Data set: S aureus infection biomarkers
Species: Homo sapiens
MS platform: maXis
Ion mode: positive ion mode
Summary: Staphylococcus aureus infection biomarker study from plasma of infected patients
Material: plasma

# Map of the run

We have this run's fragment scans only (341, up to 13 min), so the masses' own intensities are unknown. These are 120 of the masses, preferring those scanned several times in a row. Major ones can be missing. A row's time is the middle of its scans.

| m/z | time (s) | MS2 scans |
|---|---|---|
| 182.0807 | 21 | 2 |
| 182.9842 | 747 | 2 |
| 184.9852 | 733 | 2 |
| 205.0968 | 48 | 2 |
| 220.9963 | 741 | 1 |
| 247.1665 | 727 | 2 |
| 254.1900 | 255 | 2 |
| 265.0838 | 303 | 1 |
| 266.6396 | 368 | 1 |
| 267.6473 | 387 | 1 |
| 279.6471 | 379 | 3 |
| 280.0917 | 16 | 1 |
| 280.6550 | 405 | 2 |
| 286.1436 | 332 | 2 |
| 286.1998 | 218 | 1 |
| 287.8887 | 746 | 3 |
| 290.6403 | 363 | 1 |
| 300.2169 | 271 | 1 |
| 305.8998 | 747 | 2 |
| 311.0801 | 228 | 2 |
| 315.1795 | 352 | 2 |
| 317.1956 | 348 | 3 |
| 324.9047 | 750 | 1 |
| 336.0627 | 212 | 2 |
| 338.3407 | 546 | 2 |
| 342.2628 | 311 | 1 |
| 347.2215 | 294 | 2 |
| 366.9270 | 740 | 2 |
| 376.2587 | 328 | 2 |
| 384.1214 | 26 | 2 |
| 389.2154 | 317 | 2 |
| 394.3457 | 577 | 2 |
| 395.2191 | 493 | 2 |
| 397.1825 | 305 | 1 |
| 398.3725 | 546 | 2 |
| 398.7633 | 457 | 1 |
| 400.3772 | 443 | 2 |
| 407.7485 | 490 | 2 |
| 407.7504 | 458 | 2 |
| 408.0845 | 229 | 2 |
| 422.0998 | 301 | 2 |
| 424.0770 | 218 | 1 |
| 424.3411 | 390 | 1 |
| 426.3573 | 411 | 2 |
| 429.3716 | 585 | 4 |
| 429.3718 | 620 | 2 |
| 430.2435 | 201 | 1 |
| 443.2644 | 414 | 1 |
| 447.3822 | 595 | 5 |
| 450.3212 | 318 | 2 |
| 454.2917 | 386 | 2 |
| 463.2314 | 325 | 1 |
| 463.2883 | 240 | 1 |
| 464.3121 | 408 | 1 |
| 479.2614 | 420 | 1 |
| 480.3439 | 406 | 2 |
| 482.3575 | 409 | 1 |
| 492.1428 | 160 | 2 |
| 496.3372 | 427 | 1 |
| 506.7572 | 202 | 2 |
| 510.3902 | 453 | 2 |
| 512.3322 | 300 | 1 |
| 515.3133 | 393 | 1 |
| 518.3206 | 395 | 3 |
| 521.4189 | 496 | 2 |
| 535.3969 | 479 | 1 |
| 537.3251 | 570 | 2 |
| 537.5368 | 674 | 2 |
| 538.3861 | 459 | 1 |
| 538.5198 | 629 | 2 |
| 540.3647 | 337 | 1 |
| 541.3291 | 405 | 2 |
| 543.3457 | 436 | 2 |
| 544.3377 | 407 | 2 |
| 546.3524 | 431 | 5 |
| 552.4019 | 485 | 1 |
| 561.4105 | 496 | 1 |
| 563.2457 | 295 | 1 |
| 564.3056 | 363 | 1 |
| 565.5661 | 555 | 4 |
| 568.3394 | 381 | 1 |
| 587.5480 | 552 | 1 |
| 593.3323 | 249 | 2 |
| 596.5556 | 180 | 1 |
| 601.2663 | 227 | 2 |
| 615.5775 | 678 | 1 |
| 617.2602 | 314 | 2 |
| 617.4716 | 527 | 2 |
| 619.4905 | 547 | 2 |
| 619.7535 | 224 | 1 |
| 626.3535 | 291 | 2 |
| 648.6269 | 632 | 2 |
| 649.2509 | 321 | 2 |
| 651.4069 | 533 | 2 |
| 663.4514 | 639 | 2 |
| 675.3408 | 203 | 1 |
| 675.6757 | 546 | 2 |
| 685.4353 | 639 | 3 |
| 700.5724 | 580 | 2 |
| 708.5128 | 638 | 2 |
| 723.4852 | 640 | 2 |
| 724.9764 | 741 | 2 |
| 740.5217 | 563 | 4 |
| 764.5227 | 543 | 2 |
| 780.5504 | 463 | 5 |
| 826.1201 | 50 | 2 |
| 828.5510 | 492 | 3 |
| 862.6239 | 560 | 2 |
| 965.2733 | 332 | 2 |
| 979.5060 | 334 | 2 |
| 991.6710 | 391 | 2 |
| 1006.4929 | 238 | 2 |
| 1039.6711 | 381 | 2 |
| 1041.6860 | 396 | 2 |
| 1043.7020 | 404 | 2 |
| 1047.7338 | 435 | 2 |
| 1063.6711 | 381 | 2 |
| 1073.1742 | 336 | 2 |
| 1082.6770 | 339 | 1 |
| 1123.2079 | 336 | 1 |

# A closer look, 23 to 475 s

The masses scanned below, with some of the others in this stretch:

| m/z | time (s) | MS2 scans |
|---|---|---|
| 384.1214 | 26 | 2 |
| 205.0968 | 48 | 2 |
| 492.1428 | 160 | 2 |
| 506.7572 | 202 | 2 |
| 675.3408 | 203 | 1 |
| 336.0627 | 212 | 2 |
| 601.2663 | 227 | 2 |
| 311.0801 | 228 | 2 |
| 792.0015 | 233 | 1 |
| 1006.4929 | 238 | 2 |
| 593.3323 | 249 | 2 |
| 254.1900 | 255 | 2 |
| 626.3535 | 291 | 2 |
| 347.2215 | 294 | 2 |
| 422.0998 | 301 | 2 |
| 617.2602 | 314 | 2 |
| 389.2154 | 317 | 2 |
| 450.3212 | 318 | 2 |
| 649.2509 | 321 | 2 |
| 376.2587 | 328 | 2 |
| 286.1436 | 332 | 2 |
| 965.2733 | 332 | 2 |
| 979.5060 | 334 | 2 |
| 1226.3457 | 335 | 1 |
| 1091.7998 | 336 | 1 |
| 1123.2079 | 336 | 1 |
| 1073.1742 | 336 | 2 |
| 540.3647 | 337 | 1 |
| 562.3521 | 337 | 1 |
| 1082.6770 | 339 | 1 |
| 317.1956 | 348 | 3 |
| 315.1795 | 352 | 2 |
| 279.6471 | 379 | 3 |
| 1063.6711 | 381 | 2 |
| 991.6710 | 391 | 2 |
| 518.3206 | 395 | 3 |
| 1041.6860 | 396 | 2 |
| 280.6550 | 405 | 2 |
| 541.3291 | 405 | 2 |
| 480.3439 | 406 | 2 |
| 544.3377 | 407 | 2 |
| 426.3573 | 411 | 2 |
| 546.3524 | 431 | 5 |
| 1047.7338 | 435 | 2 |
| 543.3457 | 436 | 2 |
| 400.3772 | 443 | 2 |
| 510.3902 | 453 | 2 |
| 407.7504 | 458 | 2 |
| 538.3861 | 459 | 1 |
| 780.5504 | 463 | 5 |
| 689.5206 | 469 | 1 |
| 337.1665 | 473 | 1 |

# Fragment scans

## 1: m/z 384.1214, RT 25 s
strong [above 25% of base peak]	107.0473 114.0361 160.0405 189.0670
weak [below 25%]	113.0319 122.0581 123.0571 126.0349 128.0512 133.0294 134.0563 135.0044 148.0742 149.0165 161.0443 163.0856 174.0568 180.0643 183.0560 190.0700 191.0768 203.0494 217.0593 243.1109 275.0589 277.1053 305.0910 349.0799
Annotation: Best ion formula, uncertain: C16H22N3O6S+.

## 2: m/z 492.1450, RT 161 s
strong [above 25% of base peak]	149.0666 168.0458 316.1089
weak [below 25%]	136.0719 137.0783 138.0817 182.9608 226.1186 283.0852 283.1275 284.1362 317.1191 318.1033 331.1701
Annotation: Best ion formula, uncertain: C22H26N3O8S+.
Peaks: 318.1033 C19H16N3S+ | 317.1191 C18H21O3S+ | 316.1089 C16H18N3O2S+ | 283.1275 C13H19N2O5+ | 226.1186 C10H16N3O3+ | 136.0719 C3H10N3O3+
Possible structures for C22H25N3O8S [M+H]+ (probability): COc1ccc2nc(SCc3ncc(C)c(OC4OC(C(=O)O)C(O)C(O)C4O)c3C)[nH]c2c1 (in silico) 10% | none of these 90%

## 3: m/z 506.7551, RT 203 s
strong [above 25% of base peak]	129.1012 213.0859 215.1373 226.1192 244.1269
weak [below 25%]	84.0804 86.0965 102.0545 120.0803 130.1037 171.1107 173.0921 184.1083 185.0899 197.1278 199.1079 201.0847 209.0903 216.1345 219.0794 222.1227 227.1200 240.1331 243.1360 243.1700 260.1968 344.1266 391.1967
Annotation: By mass alone: 120.0803 C8H10N+, 102.0545 C4H8NO2+, 86.0965 C5H12N+, 84.0804 C5H10N+.

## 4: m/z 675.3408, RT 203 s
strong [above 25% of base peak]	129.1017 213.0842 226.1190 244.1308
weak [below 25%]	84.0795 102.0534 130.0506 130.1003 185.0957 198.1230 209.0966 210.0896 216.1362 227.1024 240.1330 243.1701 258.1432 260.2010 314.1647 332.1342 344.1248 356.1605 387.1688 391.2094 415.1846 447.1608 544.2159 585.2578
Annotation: By mass alone: 84.0795 C5H10N+.

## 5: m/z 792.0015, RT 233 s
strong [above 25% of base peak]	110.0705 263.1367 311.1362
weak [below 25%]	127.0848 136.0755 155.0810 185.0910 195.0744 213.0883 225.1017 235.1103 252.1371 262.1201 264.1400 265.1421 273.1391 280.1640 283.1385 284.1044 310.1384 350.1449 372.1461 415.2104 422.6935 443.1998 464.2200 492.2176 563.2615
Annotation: By mass alone: 136.0755 C8H10NO+, 110.0705 C5H8N3+.

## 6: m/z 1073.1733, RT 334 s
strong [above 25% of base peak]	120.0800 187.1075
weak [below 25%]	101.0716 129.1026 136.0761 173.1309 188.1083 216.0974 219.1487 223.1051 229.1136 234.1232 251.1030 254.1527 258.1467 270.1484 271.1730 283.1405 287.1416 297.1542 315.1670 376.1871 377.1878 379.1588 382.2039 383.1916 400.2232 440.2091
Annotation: Best ion formula, uncertain: C48H50Cl4N2NaO16+. This ion alone may not settle the call.
Peaks: 297.1542 C12H25O8+ | 270.1484 C17H20NO2+ | 254.1527 C17H20NO+ | 229.1136 C8H18N2NaO4+ | 223.1051 C9H16N2NaO3+ | 219.1487 C13H19N2O+ | 216.0974 C11H15NNaO2+ | 173.1309 C13H17+ | 136.0761 C8H10NO+ | 129.1026 C6H13N2O+ | 120.0800 C8H10N+

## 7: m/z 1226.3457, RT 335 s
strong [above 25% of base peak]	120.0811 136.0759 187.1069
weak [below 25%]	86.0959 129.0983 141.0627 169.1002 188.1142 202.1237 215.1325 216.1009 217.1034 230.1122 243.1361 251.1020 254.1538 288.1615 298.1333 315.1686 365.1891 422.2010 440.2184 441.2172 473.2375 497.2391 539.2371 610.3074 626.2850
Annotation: By mass alone: 169.1002 C13H13+, 136.0759 C8H10NO+, 120.0811 C8H10N+, 86.0959 C5H12N+.

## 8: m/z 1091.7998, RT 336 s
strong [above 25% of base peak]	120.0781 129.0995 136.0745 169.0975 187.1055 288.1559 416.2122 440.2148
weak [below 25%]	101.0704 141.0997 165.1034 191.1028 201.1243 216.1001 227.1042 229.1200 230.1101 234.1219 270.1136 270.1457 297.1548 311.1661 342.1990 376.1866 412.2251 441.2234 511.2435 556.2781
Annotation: By mass alone: 101.0704 C4H9N2O+.

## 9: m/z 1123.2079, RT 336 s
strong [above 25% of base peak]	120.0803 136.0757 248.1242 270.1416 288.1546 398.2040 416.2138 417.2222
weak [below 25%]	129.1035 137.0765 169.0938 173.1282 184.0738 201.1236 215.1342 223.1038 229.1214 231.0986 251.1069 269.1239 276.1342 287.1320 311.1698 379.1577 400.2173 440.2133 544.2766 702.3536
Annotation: By mass alone: 136.0757 C8H10NO+, 120.0803 C8H10N+.

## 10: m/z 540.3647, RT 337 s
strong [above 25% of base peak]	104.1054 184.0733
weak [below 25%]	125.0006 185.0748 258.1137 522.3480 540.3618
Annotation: Tentatively the lipid LPC 18:0;O (C26H54NO8P, [M+H]+). This spectrum alone may not be enough to confirm it.

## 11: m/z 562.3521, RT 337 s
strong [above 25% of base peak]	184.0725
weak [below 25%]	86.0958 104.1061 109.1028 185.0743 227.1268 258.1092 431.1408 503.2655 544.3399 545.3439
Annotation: Probably PC 20:2, C28H52NO8P, as [M+H]+.
Peaks: 544.3399 C28H51NO7P+ loss of H2O | 104.1061 C5H14NO+ | 86.0958 C5H12N+

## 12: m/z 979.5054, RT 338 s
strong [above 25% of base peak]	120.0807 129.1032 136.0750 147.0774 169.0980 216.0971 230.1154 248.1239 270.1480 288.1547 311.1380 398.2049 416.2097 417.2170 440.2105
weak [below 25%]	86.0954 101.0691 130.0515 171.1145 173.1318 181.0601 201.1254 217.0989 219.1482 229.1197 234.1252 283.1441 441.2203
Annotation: By mass alone: 173.1318 C13H17+, 120.0807 C8H10N+, 86.0954 C5H12N+.

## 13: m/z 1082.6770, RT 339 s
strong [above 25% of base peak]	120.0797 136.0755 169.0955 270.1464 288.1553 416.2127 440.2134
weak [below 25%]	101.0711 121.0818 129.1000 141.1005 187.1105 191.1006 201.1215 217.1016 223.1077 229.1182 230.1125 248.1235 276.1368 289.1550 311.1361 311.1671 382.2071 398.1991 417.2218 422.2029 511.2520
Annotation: By mass alone: 136.0755 C8H10NO+, 120.0797 C8H10N+, 101.0711 C4H9N2O+.

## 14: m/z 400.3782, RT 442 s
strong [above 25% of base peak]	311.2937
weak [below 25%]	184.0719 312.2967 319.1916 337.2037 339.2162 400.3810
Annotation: The ion is C24H50NO3+. This scan alone may not settle the call.
Peaks: 400.3810 C24H50NO3+ precursor | 311.2937 C20H39O2+ loss of C4H11NO

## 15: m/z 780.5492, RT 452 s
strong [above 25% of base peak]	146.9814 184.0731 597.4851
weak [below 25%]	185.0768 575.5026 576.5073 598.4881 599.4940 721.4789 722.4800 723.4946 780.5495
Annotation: Best ion formula, uncertain: C42H80NNaO8P+. Class: Glycerophospholipids.
Peaks: 780.5495 C42H80NNaO8P+ precursor | 722.4800 C39H72NaO8P+• | 721.4789 C39H71NaO8P+ loss of C3H9N | 146.9814 C2H5NaO4P+

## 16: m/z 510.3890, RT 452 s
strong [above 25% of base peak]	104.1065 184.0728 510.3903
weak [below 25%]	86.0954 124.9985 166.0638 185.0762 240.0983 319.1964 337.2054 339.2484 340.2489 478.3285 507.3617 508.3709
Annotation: Probably LPC O-18:0, C26H56NO6P, as [M+H]+.
Peaks: 510.3903 C26H57NO6P+ precursor | 240.0983 C8H19NO5P+ | 124.9985 C2H6O4P+ | 104.1065 C5H14NO+ | 86.0954 C5H12N+

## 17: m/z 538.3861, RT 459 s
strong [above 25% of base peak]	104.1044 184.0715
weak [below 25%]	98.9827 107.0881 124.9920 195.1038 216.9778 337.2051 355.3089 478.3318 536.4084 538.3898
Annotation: Probably LPC 19:0, C27H56NO7P, as [M+H]+. This scan alone may not settle the call.

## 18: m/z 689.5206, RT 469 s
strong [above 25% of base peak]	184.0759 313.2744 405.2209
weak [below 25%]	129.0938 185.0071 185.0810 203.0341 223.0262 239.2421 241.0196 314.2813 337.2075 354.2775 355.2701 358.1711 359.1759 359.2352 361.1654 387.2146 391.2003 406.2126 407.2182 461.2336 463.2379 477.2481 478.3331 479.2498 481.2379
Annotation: Best ion formula, uncertain: C37H74N2O7P+.
Peaks: 407.2182 C19H36O7P+ | 391.2003 C17H32N2O6P+ | 387.2146 C19H34NO5P+• | 355.2701 C16H40N2O4P+ | 314.2813 C22H36N+ | 223.0262 C9H8N2O3P+ | 203.0341 C11H7O4+

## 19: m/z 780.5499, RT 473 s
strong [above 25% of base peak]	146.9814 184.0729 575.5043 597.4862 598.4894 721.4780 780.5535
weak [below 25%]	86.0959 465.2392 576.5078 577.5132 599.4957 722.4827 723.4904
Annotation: Likely formula C42H80NO8P ([M+Na]+, ion C42H80NNaO8P+). Class: Glycerophospholipids.
Peaks: 780.5535 C42H80NNaO8P+ precursor | 723.4904 C39H73NaO8P+ loss of C3H7N | 721.4780 C39H71NaO8P+ loss of C3H9N | 146.9814 C2H5NaO4P+

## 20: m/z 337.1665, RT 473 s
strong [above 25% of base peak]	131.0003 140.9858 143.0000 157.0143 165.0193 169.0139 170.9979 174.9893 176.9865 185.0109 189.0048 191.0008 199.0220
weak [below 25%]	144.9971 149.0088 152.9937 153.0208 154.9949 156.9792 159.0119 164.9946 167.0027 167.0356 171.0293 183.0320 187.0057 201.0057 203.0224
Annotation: Reads as metal adduct ion.

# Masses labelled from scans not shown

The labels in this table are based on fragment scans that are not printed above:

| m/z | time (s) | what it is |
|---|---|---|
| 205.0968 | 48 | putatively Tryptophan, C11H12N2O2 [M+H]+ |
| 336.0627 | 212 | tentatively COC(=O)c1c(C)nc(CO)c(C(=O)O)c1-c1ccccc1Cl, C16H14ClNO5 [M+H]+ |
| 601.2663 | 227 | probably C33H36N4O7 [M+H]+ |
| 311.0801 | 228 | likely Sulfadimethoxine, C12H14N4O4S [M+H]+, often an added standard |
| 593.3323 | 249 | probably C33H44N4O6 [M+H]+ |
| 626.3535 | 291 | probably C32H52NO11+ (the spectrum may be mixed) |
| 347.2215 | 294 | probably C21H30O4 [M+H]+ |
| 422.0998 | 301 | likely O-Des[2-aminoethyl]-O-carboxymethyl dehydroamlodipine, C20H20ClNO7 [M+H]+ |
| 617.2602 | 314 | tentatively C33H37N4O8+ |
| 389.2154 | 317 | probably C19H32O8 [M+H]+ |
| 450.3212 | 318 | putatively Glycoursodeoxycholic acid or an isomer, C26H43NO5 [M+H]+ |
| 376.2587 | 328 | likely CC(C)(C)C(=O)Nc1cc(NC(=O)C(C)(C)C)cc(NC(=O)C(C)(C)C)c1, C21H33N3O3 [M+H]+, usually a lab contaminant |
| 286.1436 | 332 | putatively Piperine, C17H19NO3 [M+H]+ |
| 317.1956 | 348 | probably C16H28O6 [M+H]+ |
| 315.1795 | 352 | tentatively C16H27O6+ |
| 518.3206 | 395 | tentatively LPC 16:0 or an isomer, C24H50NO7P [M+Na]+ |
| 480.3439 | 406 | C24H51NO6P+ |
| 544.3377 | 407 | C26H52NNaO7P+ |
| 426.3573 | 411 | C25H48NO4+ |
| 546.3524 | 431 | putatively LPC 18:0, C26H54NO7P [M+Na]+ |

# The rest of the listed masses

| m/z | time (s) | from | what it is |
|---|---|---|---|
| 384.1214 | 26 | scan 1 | tentatively C16H22N3O6S+ |
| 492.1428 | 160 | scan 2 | tentatively C22H26N3O8S+ |
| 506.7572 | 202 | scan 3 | unlabelled |
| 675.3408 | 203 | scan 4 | unlabelled |
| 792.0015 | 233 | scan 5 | unlabelled |
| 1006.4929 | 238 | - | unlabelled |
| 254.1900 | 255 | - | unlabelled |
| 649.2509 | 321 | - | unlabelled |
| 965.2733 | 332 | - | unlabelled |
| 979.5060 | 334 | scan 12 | unlabelled |
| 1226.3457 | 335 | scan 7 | unlabelled |
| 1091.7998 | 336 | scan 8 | unlabelled |
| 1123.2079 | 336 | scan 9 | unlabelled |
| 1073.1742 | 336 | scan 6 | tentatively C48H50Cl4N2NaO16+ |
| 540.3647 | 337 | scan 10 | tentatively LPC 18:0;O, C26H54NO8P [M+H]+ |
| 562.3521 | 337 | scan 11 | likely PC 20:2, C28H52NO8P [M+H]+ |
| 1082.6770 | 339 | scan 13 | unlabelled |
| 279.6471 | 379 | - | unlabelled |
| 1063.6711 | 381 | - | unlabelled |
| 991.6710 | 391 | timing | probably [2M+H]+ of the molecule that gives 518.3206 (tentatively LPC 16:0 or an isomer) |
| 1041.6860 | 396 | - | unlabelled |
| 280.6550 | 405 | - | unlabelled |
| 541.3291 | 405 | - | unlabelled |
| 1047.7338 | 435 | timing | probably [2M+H]+ of the molecule that gives 546.3524 (putatively LPC 18:0) |
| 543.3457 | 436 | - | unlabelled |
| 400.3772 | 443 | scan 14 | probably C24H50NO3+ |
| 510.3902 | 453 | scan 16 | likely LPC O-18:0, C26H56NO6P [M+H]+ |
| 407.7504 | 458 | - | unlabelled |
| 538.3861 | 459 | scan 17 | likely LPC 19:0, C27H56NO7P [M+H]+ |
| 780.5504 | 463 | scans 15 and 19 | probably C42H80NO8P [M+Na]+ |
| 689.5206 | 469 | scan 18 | tentatively C37H74N2O7P+ |
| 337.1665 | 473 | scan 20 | probably a metal adduct ion |

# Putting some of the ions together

- At 395 s, 2 masses probably come from one molecule, tentatively LPC 16:0 or an isomer (C24H50NO7P): 518.3206 [M+Na]+ and 991.6710 [2M+H]+.
- At 431 s, 2 masses probably come from one molecule, putatively LPC 18:0 (C26H54NO7P): 546.3524 [M+Na]+ and 1047.7338 [2M+H]+.